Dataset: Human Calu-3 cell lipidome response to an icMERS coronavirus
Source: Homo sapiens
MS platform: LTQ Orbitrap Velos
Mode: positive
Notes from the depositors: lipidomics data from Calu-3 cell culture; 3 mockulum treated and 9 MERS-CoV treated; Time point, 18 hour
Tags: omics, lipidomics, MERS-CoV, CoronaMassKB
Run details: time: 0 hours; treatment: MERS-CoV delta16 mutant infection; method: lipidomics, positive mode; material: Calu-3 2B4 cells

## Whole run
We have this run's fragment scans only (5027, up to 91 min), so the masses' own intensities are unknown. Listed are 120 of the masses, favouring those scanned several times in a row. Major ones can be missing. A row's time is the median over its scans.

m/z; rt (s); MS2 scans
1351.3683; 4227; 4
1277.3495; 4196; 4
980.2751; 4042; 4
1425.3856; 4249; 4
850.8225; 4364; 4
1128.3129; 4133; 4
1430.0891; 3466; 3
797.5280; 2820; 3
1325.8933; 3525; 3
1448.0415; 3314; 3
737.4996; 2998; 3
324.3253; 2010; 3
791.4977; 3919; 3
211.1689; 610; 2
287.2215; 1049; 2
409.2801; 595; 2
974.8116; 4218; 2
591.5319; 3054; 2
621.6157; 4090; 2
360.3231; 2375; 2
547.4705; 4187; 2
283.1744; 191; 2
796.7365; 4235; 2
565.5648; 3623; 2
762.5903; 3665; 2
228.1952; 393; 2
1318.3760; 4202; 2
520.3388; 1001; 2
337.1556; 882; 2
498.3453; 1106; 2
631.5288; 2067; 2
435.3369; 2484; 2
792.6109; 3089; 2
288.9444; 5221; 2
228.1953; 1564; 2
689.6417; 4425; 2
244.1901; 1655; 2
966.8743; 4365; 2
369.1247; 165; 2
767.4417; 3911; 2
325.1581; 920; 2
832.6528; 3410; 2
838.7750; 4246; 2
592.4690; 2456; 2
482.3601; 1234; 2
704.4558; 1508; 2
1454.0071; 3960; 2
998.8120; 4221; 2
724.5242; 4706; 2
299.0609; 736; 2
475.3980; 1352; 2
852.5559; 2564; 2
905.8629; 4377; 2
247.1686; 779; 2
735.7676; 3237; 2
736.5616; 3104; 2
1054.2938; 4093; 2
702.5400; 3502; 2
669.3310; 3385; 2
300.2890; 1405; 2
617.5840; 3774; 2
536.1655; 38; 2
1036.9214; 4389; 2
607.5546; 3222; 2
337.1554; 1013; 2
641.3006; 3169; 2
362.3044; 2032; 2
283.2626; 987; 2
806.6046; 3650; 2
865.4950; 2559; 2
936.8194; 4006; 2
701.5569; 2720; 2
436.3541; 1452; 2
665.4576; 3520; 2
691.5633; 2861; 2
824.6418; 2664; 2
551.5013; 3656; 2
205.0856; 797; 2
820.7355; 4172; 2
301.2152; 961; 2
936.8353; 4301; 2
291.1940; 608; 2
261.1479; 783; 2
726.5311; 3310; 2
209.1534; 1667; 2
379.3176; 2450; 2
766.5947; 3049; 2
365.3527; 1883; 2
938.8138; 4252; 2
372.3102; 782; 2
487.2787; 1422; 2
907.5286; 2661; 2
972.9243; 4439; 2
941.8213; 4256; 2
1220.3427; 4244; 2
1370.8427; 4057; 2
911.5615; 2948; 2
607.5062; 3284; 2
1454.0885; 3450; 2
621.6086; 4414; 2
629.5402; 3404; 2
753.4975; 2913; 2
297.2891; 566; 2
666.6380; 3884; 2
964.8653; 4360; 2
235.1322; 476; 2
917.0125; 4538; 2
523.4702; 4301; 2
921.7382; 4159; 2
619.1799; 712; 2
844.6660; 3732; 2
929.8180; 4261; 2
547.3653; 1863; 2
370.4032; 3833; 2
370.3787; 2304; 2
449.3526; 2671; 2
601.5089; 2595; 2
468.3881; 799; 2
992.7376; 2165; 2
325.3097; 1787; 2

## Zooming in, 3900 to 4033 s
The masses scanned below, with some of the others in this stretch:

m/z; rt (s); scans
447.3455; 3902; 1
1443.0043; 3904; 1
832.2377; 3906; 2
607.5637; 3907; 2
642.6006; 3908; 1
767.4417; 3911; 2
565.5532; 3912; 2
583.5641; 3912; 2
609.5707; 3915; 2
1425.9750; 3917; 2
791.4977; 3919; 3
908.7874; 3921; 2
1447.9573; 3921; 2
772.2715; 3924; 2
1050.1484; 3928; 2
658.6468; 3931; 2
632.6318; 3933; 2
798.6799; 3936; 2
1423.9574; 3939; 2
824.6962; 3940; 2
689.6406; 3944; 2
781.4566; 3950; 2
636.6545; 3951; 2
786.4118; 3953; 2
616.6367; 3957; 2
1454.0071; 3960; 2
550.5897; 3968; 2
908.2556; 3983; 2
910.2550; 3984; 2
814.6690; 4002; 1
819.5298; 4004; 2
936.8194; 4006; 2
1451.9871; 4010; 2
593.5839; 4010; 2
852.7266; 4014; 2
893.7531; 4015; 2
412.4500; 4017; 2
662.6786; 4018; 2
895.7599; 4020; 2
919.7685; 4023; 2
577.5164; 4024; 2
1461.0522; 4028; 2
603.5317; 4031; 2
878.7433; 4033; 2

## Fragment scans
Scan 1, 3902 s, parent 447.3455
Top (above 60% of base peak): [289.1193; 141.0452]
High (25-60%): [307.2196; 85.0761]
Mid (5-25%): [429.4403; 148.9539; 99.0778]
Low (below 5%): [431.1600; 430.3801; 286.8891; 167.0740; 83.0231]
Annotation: Best ion formula, uncertain: C28H47O4+. A better scan would help confirm this. Much of the strong signal is not assigned to this ion.

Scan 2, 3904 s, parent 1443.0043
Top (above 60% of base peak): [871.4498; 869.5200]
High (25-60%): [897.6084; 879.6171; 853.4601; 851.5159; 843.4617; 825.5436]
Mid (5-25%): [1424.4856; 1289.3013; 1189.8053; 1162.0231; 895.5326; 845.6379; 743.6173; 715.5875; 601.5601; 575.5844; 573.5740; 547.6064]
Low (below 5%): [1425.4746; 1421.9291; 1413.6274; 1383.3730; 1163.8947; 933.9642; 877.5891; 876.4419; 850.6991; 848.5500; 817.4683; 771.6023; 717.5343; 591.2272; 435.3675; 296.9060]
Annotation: Best ion formula, uncertain: C79H146NO17P2+. A better scan would help confirm this. Much of the strong signal is not assigned to this ion.

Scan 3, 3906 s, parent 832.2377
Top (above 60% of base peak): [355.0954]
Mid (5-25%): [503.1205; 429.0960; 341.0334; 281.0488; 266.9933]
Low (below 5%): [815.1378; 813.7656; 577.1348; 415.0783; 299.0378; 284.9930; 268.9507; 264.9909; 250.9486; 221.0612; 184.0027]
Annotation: Reads as siloxane background ion. A better scan would help confirm this. (p = 0.93)

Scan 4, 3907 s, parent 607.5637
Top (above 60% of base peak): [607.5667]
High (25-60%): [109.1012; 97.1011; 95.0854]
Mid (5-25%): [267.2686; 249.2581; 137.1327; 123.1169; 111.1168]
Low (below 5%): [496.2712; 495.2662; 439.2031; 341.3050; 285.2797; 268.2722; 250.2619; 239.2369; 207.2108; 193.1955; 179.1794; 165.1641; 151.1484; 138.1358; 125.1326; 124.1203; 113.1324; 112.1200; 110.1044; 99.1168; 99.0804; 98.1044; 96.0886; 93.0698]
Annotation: The ion is C39H75O4+. (p = 1.00). Likely class: Glycerolipids.
Assigned peaks:
m/z 95.0854 C7H11+
m/z 97.1011 C7H13+
m/z 109.1012 C8H13+
m/z 111.1168 C8H15+
m/z 123.1169 C9H15+
m/z 125.1326 C9H17+
m/z 137.1327 C10H17+
m/z 151.1484 C11H19+
m/z 165.1641 C12H21+
m/z 249.2581 C18H33+
m/z 267.2686 C18H35O+
m/z 607.5667 C39H75O4+ precursor

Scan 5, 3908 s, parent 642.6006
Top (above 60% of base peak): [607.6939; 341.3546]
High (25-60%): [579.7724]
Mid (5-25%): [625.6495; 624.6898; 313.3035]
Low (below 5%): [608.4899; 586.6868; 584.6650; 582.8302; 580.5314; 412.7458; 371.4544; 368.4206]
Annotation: Best ion formula, uncertain: C39H80NO5+.

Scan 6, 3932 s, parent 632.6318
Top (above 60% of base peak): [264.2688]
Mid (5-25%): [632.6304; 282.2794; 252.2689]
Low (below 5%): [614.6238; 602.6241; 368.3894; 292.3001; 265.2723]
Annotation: Fragments are those of a ceramide. Mass fits Cer 18:1;O2/24:0, C42H83NO3, as [M+H-H2O]+.
Assigned peaks:
m/z 252.2689 C17H34N+
m/z 264.2688 C18H34N+
m/z 282.2794 C18H36NO+
m/z 632.6304 C42H82NO2+ precursor

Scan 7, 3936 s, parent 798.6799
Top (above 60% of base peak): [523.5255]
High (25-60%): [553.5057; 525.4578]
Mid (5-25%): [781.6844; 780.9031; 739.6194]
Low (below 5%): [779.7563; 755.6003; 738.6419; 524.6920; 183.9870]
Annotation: Best ion formula, uncertain: C47H92NO8+.

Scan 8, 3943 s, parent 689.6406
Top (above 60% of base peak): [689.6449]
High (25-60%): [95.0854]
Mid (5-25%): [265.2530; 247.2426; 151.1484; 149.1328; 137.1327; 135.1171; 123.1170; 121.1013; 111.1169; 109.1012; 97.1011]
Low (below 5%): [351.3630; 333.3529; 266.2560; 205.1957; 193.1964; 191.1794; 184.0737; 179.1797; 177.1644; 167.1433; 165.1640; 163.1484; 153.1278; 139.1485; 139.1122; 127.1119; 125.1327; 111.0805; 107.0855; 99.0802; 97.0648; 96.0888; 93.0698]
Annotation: Best ion formula, uncertain: C45H85O4+.
Assigned peaks:
m/z 93.0698 C7H9+
m/z 95.0854 C7H11+
m/z 97.1011 C7H13+
m/z 107.0855 C8H11+
m/z 109.1012 C8H13+
m/z 111.1169 C8H15+
m/z 121.1013 C9H13+
m/z 123.1170 C9H15+
m/z 125.1327 C9H17+
m/z 135.1171 C10H15+
m/z 137.1327 C10H17+
m/z 149.1328 C11H17+
m/z 151.1484 C11H19+
m/z 153.1278 C10H17O+
m/z 163.1484 C12H19+
m/z 165.1640 C12H21+
m/z 167.1433 C11H19O+
m/z 179.1797 C13H23+
m/z 247.2426 C18H31+
m/z 265.2530 C18H33O+
m/z 333.3529 C24H45+
m/z 351.3630 C24H47O+
m/z 689.6449 C45H85O4+ precursor

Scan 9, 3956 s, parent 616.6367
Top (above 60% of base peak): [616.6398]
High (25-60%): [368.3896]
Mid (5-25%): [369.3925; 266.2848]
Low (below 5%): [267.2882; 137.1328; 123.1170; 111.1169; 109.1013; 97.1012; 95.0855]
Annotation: Best ion formula, uncertain: C42H82NO+. (p = 0.85).
Assigned peaks:
m/z 95.0855 C7H11+
m/z 97.1012 C7H13+
m/z 109.1013 C8H13+
m/z 266.2848 C18H36N+
m/z 368.3896 C24H50NO+
m/z 616.6398 C42H82NO+ precursor
Ranked candidates:
N-[(9Z,12Z)-octadeca-9,12-dienyl]tetracosanamide, CCCCCC=CCC=CCCCCCCCCNC(=O)CCCCCCCCCCCCCCCCCCCCCCC as [M+H]+ (17%)
N-[(E,2S,3R)-3-hydroxyoctadec-4-en-2-yl]tetracosanamide, CCCCCCCCCCCCCC=CC(O)C(C)NC(=O)CCCCCCCCCCCCCCCCCCCCCCC as [M+H-H2O]+ (12%)
other (71%)

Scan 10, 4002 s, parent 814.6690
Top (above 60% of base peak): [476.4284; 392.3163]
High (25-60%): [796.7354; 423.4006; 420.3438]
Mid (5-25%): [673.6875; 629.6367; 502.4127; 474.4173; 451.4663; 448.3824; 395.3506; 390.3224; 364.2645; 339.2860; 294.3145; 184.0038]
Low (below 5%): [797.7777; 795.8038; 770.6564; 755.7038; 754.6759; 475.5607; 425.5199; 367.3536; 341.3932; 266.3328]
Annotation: Best ion formula, uncertain: C47H93NO7P+. A better scan would help confirm this. (p = 0.53).
Assigned peaks:
m/z 294.3145 C20H40N+
m/z 364.2645 C25H34NO+
m/z 392.3163 C24H42NO3+
m/z 395.3506 C25H47O3+
m/z 423.4006 C31H51+
m/z 673.6875 C46H89O2+

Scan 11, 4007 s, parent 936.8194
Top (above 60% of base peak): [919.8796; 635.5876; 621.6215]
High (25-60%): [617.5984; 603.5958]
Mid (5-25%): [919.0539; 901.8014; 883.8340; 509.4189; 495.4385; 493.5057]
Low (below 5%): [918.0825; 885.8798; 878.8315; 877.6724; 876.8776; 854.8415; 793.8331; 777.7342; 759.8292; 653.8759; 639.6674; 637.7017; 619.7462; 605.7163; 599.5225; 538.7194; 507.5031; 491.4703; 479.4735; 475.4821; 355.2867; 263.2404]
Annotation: The ion is C57H110NO8+. A better scan would help confirm this.

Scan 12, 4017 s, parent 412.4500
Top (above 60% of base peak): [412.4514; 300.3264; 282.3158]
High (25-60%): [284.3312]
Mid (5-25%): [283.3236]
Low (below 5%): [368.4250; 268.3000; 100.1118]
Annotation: Likely formula C27H58NO ([M]+, ion C27H58NO+). (p = 0.92).
Assigned peaks:
m/z 282.3158 C19H40N+
m/z 284.3312 C19H42N+
m/z 300.3264 C19H42NO+
m/z 412.4514 C27H58NO+ precursor

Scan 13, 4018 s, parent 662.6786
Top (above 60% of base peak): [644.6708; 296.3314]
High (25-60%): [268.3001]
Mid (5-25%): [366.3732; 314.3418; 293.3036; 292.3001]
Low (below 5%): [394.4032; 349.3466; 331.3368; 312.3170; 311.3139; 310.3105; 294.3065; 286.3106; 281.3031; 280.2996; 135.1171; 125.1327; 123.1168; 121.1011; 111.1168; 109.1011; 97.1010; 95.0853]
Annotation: The ion is C44H88NO2+. (p = 0.98).
Assigned peaks:
m/z 97.1010 C7H13+
m/z 268.3001 C18H38N+
m/z 286.3106 C18H40NO+
m/z 292.3001 C20H38N+
m/z 296.3314 C20H42N+
m/z 314.3418 C20H44NO+
m/z 366.3732 C24H48NO+
m/z 644.6708 C44H86NO+ (loss of H2O)

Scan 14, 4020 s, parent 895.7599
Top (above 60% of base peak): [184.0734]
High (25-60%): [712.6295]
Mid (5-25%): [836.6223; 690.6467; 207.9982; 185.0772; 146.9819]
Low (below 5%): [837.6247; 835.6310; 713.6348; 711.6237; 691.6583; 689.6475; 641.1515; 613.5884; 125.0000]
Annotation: Lipid SM 48:3;O2 (C53H103N2O6P, [M+H]+); chains and positions are not fixed. (p = 0.92).
Assigned peaks:
m/z 184.0734 C5H15NO4P+

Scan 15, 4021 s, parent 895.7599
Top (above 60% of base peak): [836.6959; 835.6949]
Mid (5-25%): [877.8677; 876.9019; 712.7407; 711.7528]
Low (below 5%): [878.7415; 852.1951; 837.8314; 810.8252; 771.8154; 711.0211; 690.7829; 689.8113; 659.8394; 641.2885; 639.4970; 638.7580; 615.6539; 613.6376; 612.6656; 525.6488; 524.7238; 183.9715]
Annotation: The ion is C53H104N2O6P+. A better scan would help confirm this.

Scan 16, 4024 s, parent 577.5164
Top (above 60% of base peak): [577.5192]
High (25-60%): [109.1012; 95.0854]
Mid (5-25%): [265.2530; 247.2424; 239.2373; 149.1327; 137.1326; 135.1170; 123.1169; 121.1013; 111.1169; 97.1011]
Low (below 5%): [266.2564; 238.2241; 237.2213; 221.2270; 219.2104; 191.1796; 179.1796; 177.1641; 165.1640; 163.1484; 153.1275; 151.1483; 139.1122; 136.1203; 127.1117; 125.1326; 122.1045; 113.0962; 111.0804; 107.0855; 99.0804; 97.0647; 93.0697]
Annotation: The ion is C37H69O4+. (p = 1.00). Likely class: Glycerolipids.
Assigned peaks:
m/z 93.0697 C7H9+
m/z 95.0854 C7H11+
m/z 97.1011 C7H13+
m/z 99.0804 C6H11O+
m/z 107.0855 C8H11+
m/z 109.1012 C8H13+
m/z 111.0804 C7H11O+
m/z 111.1169 C8H15+
m/z 121.1013 C9H13+
m/z 123.1169 C9H15+
m/z 125.1326 C9H17+
m/z 135.1170 C10H15+
m/z 137.1326 C10H17+
m/z 139.1122 C9H15O+
m/z 149.1327 C11H17+
m/z 151.1483 C11H19+
m/z 153.1275 C10H17O+
m/z 163.1484 C12H19+
m/z 165.1640 C12H21+
m/z 177.1641 C13H21+
m/z 221.2270 C16H29+
m/z 237.2213 C16H29O+
m/z 239.2373 C16H31O+
m/z 247.2424 C18H31+
m/z 265.2530 C18H33O+
m/z 577.5192 C37H69O4+ precursor

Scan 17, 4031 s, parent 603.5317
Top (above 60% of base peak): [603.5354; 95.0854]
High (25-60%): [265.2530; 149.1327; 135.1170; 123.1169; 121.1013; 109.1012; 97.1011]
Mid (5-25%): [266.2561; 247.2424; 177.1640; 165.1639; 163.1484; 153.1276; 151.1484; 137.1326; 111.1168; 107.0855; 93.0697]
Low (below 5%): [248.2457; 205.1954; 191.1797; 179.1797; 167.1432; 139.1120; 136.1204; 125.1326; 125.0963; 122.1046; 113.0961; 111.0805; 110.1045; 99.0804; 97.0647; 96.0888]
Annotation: The ion is C39H71O4+. (p = 1.00).
Assigned peaks:
m/z 93.0697 C7H9+
m/z 95.0854 C7H11+
m/z 97.0647 C6H9O+
m/z 97.1011 C7H13+
m/z 99.0804 C6H11O+
m/z 107.0855 C8H11+
m/z 109.1012 C8H13+
m/z 111.0805 C7H11O+
m/z 111.1168 C8H15+
m/z 113.0961 C7H13O+
m/z 121.1013 C9H13+
m/z 123.1169 C9H15+
m/z 125.1326 C9H17+
m/z 135.1170 C10H15+
m/z 137.1326 C10H17+
m/z 139.1120 C9H15O+
m/z 149.1327 C11H17+
m/z 151.1484 C11H19+
m/z 153.1276 C10H17O+
m/z 163.1484 C12H19+
m/z 165.1639 C12H21+
m/z 167.1432 C11H19O+
m/z 177.1640 C13H21+
m/z 191.1797 C14H23+
m/z 247.2424 C18H31+
m/z 265.2530 C18H33O+
m/z 603.5354 C39H71O4+ precursor

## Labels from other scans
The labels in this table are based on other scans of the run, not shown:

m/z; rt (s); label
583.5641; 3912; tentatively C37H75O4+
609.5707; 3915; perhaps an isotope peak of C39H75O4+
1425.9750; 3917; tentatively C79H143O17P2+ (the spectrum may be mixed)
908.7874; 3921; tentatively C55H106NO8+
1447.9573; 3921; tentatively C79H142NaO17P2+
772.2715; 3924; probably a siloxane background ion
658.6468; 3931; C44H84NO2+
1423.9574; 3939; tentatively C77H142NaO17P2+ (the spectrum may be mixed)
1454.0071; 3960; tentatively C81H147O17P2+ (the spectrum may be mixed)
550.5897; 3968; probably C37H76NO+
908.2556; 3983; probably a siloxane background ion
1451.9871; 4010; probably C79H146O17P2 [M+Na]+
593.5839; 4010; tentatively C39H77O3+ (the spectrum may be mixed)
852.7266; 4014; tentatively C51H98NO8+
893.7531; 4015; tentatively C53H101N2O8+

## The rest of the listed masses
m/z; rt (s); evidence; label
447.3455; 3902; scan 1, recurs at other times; tentatively C28H47O4+ (the spectrum may be mixed) (perhaps background, or a peak's tail)
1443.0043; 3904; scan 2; tentatively C79H146NO17P2+ (the spectrum may be mixed)
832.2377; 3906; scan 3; probably a siloxane background ion
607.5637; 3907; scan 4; C39H75O4+
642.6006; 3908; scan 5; tentatively C39H80NO5+
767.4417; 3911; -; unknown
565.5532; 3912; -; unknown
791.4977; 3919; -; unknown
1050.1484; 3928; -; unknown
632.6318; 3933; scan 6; Cer 18:1;O2/24:0, C42H83NO3 [M+H-H2O]+
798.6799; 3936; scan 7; tentatively C47H92NO8+
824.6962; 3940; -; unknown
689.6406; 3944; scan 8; tentatively C45H85O4+
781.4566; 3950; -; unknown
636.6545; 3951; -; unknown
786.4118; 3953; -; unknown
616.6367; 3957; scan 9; tentatively C42H82NO+
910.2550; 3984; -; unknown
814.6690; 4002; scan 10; tentatively C47H93NO7P+
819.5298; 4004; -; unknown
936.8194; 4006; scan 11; probably C57H110NO8+
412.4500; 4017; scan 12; probably C27H58NO [M]+
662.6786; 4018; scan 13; C44H88NO2+
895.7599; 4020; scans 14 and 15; SM 48:3;O2, C53H103N2O6P [M+H]+
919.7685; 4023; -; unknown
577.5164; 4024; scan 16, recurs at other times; C37H69O4+ (perhaps background, or a peak's tail)
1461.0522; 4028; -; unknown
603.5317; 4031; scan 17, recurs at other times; C39H71O4+ (perhaps background, or a peak's tail)
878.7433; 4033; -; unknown